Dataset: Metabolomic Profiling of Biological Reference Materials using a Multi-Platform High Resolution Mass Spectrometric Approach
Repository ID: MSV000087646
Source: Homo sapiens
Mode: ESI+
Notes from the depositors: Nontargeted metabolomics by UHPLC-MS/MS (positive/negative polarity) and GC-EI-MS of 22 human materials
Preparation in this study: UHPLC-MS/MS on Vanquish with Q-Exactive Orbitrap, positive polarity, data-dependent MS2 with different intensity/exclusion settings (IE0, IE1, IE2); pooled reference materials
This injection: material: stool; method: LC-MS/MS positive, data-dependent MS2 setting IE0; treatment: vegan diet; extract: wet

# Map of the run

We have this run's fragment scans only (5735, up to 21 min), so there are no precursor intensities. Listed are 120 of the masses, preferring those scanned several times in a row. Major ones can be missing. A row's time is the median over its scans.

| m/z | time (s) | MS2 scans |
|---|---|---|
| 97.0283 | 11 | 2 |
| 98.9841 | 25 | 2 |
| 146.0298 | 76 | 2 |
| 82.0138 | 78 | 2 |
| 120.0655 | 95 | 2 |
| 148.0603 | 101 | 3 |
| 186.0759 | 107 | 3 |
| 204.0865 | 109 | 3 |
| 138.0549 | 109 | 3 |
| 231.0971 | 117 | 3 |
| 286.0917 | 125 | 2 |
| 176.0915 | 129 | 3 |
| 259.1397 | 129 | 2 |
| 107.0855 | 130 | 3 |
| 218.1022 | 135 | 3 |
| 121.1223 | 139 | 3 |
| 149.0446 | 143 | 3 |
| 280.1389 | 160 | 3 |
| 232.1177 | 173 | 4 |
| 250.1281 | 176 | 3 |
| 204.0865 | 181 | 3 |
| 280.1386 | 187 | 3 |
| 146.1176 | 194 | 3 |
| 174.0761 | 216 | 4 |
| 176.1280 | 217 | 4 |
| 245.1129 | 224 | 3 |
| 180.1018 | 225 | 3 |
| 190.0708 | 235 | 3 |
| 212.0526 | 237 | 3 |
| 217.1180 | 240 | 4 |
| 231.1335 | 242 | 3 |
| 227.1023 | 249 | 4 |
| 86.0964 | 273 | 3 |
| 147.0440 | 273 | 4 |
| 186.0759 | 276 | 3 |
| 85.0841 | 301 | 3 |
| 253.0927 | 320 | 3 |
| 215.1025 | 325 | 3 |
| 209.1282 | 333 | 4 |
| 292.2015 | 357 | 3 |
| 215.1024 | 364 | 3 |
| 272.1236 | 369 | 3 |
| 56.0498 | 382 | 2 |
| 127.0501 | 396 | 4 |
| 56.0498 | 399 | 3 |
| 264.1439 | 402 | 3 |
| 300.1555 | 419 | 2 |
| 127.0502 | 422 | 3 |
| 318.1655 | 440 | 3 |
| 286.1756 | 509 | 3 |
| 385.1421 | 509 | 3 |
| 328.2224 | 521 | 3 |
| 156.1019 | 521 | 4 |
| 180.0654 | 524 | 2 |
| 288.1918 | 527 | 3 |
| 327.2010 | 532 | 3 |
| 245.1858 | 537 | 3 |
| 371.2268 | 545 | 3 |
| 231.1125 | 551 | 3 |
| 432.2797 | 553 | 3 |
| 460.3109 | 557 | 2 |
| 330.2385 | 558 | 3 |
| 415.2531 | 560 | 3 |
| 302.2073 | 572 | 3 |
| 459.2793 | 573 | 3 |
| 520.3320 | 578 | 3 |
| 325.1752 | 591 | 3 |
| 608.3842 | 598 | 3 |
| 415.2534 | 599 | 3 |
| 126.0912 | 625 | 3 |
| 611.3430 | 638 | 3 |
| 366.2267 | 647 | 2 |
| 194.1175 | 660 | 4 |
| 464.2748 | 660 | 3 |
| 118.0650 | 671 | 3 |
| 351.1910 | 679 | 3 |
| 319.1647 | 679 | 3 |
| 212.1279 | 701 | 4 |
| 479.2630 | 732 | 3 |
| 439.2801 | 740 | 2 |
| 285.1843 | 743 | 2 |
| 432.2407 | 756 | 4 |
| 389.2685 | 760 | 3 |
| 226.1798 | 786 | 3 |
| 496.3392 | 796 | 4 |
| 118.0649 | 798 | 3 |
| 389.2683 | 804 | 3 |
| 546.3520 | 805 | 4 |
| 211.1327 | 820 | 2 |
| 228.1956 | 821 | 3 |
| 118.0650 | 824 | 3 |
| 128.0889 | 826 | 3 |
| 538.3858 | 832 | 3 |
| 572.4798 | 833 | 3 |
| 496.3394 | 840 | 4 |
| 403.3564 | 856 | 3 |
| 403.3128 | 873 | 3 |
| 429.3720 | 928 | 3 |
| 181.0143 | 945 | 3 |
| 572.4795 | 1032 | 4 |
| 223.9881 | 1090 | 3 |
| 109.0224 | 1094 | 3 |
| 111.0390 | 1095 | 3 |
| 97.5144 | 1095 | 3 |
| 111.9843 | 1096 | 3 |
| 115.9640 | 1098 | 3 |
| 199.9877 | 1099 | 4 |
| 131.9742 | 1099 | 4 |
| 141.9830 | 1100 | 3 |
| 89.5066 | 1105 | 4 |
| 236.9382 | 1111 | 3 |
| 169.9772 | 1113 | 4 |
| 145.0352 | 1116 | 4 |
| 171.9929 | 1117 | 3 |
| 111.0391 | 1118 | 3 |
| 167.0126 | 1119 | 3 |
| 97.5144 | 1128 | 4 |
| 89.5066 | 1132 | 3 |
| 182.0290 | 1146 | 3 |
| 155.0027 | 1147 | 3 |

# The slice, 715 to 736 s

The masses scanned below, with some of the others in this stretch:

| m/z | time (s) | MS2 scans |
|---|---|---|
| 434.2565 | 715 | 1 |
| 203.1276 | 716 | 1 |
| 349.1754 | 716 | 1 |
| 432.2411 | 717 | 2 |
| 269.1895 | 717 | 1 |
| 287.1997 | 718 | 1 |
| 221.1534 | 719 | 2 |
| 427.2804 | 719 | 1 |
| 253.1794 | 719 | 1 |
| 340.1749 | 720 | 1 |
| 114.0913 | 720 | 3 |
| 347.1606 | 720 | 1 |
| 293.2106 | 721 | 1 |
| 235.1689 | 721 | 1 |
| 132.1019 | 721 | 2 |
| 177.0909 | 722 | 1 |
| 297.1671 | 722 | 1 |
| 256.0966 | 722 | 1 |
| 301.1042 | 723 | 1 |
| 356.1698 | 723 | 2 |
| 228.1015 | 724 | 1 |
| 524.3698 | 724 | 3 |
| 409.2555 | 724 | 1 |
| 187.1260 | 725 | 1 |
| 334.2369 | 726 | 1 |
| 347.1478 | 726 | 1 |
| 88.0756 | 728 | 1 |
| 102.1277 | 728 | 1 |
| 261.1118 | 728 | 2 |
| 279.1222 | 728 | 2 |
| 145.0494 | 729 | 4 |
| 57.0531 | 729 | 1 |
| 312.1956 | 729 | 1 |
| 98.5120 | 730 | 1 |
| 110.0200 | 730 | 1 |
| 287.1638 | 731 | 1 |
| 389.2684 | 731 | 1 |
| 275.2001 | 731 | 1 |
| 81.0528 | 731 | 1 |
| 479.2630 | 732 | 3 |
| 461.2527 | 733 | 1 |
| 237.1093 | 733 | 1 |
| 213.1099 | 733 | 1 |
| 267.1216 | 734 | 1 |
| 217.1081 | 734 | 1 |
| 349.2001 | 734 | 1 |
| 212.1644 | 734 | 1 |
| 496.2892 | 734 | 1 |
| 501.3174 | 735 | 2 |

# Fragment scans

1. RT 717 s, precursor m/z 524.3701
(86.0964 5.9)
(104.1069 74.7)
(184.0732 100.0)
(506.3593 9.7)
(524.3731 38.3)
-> Level 3: LPC 18:0 | C26H54NO7P | [M+H]+.

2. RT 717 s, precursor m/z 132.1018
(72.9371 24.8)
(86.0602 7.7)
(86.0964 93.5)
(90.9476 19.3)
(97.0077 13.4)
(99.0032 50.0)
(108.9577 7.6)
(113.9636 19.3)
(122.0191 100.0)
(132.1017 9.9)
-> Precursor loses CH2O2 to 86.0964. C6H14NO2+; most likely C6H13NO2 as [M+H]+. No structure assigned. Much of the strong signal is not assigned to this ion.

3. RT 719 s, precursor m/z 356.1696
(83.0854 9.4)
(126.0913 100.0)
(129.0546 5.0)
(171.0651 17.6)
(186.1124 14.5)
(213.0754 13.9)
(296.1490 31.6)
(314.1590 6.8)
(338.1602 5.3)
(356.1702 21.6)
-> The ion is C17H26NO7+. Confidence 0.94.

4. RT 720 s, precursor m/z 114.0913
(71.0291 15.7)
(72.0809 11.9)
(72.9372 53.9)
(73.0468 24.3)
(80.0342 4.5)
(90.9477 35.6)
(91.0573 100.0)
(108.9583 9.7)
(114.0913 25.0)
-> Precursor loses C2H2O to 72.0809. The ion is C6H12NO+. This ion alone may not settle the call. Much of the strong signal is not assigned to this ion.

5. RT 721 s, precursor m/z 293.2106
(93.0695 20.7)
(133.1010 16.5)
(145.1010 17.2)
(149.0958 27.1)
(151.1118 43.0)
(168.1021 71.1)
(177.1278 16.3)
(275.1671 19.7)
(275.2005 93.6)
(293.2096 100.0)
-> The ion is C18H29O3+. Confidence 0.99.

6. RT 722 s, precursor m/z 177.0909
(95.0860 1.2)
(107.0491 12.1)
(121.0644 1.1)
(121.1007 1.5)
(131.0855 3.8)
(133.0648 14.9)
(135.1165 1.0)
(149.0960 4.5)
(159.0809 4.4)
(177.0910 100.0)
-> The ion is C11H13O2+. Confidence 1.00.

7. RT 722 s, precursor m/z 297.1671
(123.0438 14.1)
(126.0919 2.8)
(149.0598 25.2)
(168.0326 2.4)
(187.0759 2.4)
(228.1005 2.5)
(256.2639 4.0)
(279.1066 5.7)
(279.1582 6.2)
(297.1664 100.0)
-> Tentative composition C14H26NaO5+. A better scan would help confirm this. Confidence 0.76.

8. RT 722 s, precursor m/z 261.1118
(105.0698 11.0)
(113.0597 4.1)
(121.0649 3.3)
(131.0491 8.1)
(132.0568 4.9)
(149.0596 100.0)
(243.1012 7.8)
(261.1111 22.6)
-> The ion is C15H17O4+. Confidence 1.00. Likely class: Prenol lipids.

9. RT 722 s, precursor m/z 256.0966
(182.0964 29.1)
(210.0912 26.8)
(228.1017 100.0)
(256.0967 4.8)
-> C15H14NO3+; most likely C15H13NO3 as [M+H]+. No structure assigned. Confidence 0.79.
Candidates for C15H13NO3 [M+H]+, with the chance of each: O=Cc1ccc2n1C(Cc1ccccc1)C(=O)OC2 31% | other 69%

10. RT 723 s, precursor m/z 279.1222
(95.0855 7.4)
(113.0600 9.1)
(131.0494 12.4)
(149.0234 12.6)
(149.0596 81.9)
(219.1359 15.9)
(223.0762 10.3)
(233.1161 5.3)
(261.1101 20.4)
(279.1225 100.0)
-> C15H19O5+; most likely C15H18O5 as [M+H]+. No structure assigned. Confidence 0.87.
Candidates for C15H18O5 [M+H]+, with the chance of each: CC(CC(=O)CC(C)c1ccc(C(=O)O)cc1)C(=O)O (in silico) 15% | other 85%

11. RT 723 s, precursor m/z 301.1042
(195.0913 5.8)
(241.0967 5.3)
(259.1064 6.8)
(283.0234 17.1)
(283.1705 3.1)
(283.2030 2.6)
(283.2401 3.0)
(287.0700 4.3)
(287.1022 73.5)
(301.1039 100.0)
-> The ion is C15H18NaO5+. This ion alone may not settle the call.

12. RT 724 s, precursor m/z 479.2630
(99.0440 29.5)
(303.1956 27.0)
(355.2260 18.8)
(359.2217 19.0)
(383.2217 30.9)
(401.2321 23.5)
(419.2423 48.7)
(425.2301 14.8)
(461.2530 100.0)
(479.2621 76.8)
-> The ion is C26H39O8+. Confidence 1.00.

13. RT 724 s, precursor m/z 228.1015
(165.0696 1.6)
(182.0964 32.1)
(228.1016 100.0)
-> The ion is C14H14NO2+. Confidence 1.00.

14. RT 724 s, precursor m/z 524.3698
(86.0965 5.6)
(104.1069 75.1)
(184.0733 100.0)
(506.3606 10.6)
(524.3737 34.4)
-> [M+H]+ of LPC 18:0, C26H54NO7P (rule-based lipid annotation).

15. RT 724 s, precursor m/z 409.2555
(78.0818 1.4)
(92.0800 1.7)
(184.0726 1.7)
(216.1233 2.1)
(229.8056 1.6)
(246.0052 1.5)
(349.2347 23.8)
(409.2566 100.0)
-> Precursor loses C2H4O2 to 349.2347. Tentative composition C21H38NaO6+. Confidence 0.71.

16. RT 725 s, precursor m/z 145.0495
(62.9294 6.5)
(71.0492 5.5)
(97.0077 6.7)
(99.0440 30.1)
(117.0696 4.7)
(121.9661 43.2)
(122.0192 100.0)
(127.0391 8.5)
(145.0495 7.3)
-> Precursor loses CH2O2 to 99.0440. The ion is C6H9O4+. Much of the strong signal is not assigned to this ion.

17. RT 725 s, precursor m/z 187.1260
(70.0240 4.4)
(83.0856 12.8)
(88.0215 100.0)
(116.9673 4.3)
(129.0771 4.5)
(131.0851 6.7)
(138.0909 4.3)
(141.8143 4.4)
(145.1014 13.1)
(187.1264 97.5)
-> Tentatively 3-cyclohexyl-1,1-dimethylthiourea, CN(C)C(=S)NC1CCCCC1 (C9H18N2S, [M+H]+). Confidence 0.54.
Candidates for C9H18N2S [M+H]+, with the chance of each: 3-cyclohexyl-1,1-dimethylthiourea, CN(C)C(=S)NC1CCCCC1 54% | other 46%

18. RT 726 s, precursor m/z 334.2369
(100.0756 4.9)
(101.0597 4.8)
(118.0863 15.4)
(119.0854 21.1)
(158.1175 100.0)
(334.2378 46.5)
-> The ion is C20H32NO3+. Confidence 1.00.

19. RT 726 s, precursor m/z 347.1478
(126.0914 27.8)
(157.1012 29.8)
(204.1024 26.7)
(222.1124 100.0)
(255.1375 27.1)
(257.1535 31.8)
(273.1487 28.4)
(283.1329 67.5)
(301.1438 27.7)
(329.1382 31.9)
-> Precursor loses H2O to 329.1382, CH2O2 + H2O to 283.1329, C2H2O3 to 273.1487. Low-mass fragments fit 157.1012 C12H13+, 126.0914 C7H12NO+.

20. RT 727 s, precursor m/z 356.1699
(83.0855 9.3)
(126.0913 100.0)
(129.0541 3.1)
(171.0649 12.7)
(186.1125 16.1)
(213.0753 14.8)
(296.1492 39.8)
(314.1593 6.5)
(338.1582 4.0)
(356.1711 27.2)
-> The ion is C17H26NO7+. Confidence 0.94.

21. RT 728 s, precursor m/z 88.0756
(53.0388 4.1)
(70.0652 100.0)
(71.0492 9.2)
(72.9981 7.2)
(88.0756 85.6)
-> C4H10NO+; most likely C4H9NO as [M+H]+. No structure assigned. Confidence 0.96.
Candidates for C4H9NO [M+H]+, with the chance of each: 3-iminobutan-2-ol, CC(=N)C(C)O 10% | 4-iminobutan-2-ol, CC(O)CC=N 8% | 4-iminobutan-1-ol, N=CCCCO 5% | other 77%

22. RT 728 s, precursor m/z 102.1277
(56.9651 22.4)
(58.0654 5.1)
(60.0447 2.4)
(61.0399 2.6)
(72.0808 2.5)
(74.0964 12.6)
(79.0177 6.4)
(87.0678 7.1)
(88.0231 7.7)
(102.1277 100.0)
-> Precursor loses C2H4 to 74.0964. Tentative composition C6H16N+.

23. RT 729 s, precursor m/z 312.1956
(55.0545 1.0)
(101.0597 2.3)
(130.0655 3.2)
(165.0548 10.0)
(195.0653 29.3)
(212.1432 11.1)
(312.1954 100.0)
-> Low-mass fragments fit 130.0655 C9H8N+, 101.0597 C5H9O2+.

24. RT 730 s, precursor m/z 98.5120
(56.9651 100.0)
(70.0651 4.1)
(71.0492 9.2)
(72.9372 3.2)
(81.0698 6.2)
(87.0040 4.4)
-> No confident match or formula.

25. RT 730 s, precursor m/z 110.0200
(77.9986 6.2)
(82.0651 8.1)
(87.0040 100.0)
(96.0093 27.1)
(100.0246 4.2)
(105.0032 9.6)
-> Likely inorganic or metal-containing ion. Confidence 0.92.

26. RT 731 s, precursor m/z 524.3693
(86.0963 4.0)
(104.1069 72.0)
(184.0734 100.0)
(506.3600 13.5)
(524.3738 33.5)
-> LPC 18:0, C26H54NO7P, [M+H]+; lysophosphatidylcholine by its class-specific fragments.

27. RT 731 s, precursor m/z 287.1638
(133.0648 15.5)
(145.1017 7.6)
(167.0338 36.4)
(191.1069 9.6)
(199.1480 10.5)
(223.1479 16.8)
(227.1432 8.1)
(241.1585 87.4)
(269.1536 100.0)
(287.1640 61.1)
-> The ion is C18H23O3+. Confidence 0.99.

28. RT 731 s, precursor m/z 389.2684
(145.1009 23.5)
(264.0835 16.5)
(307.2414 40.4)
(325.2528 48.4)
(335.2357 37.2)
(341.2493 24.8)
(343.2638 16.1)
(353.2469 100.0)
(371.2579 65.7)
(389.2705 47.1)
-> Precursor loses H2O to 371.2579, 2 H2O to 353.2469, CH2O2 to 343.2638, CH2O2 + H2O to 325.2528. Tentative composition C24H37O4+. A better scan would help confirm this. Confidence 0.76.

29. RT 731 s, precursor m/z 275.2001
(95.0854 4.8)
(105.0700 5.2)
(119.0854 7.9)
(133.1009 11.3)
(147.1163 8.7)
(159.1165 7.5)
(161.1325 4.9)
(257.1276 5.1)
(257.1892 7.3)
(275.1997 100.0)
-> The ion is C18H27O2+. Confidence 1.00.

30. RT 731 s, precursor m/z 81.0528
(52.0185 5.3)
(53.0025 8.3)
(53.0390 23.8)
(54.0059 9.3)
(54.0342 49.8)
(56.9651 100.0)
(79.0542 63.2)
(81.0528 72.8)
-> No annotation.

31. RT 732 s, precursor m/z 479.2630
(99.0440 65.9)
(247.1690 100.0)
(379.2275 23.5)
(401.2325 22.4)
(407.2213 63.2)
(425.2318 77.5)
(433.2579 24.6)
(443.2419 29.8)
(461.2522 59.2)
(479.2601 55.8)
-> Precursor loses H2O to 461.2522, 2 H2O to 443.2419, CH2O2 to 433.2579, 3 H2O to 425.2318. Low-mass fragments fit 99.0440 C5H7O2+. Formula candidates: C25H36N4NaO4+, score 0.11.

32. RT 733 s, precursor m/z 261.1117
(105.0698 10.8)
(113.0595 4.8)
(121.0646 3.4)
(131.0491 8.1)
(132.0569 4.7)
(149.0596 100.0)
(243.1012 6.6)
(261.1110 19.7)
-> Comes out with scan 10, and the two masses fit one molecule, C15H18O5, as [M+H]+ there and [M+H-H2O]+ here. So this ion is probably C15H17O4+.

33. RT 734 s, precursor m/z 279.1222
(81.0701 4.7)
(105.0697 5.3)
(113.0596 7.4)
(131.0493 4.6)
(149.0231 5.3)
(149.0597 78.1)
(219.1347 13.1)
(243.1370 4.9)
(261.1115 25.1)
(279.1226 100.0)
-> C15H19O5+; most likely C15H18O5 as [M+H]+. No structure assigned. Confidence 0.88.
Candidates for C15H18O5 [M+H]+, with the chance of each: CC(CC(=O)CC(C)c1ccc(C(=O)O)cc1)C(=O)O (in silico) 15% | other 85%

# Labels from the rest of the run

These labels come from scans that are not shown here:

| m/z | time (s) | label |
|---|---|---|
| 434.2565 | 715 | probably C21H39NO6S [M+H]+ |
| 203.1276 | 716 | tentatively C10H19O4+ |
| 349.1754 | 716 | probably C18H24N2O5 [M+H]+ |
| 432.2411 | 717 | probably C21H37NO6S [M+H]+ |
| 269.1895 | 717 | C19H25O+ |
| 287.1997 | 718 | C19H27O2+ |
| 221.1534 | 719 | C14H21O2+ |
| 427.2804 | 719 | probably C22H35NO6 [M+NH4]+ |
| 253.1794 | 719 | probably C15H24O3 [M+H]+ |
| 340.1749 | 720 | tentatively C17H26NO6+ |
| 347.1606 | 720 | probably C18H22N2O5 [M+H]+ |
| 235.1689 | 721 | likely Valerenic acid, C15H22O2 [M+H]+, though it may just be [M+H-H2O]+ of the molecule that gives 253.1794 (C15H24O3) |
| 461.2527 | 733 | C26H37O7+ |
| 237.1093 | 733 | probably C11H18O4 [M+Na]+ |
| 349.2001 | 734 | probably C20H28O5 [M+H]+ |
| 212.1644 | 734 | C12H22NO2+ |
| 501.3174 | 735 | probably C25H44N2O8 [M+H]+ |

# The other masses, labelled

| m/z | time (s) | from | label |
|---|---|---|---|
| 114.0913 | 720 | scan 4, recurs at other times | probably C6H12NO+ (the spectrum may be mixed) (perhaps background, or a peak's tail) |
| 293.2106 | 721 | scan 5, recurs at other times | C18H29O3+ (perhaps background, or a peak's tail) |
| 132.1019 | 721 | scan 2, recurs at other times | probably C6H13NO2 [M+H]+ (the spectrum may be mixed) (perhaps background, or a peak's tail) |
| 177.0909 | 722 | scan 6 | C11H13O2+ |
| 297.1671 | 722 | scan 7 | tentatively C14H26NaO5+ |
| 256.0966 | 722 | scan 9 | probably C15H13NO3 [M+H]+ |
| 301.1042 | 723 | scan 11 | probably C15H18NaO5+ |
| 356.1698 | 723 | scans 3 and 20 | C17H26NO7+ |
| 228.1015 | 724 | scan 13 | C14H14NO2+ |
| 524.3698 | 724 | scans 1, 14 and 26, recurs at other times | LPC 18:0, C26H54NO7P [M+H]+ (perhaps background, or a peak's tail) |
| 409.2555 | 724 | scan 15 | tentatively C21H38NaO6+ |
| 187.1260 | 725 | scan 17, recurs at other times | tentatively 3-cyclohexyl-1,1-dimethylthiourea, C9H18N2S [M+H]+ (perhaps background, or a peak's tail) |
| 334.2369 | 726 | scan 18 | C20H32NO3+ |
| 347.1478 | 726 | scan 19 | no label |
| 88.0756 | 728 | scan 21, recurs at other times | probably C4H9NO [M+H]+ (perhaps background, or a peak's tail) |
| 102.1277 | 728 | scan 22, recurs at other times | tentatively C6H16N+ (perhaps background, or a peak's tail) |
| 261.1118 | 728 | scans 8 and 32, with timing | probably [M+H-H2O]+ of the molecule that gives 279.1222 (C15H18O5) |
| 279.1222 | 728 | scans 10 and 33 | probably C15H18O5 [M+H]+ |
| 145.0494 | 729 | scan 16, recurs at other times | probably C6H9O4+ (the spectrum may be mixed) (perhaps background, or a peak's tail) |
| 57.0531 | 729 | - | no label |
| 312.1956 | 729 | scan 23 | no label |
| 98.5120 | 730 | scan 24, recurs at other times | no label (perhaps background, or a peak's tail) |
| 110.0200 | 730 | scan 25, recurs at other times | probably an inorganic or metal-containing ion (perhaps background, or a peak's tail) |
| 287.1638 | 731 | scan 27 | C18H23O3+ |
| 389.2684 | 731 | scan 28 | tentatively C24H37O4+ |
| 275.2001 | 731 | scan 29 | C18H27O2+ |
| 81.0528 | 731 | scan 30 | no label |
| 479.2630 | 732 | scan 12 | C26H39O8+ |
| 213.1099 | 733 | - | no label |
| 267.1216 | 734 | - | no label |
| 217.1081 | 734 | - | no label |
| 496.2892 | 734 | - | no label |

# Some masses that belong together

- At 728 s, 2 masses probably come from one molecule, C15H18O5: 279.1222 [M+H]+ and 261.1118 [M+H-H2O]+.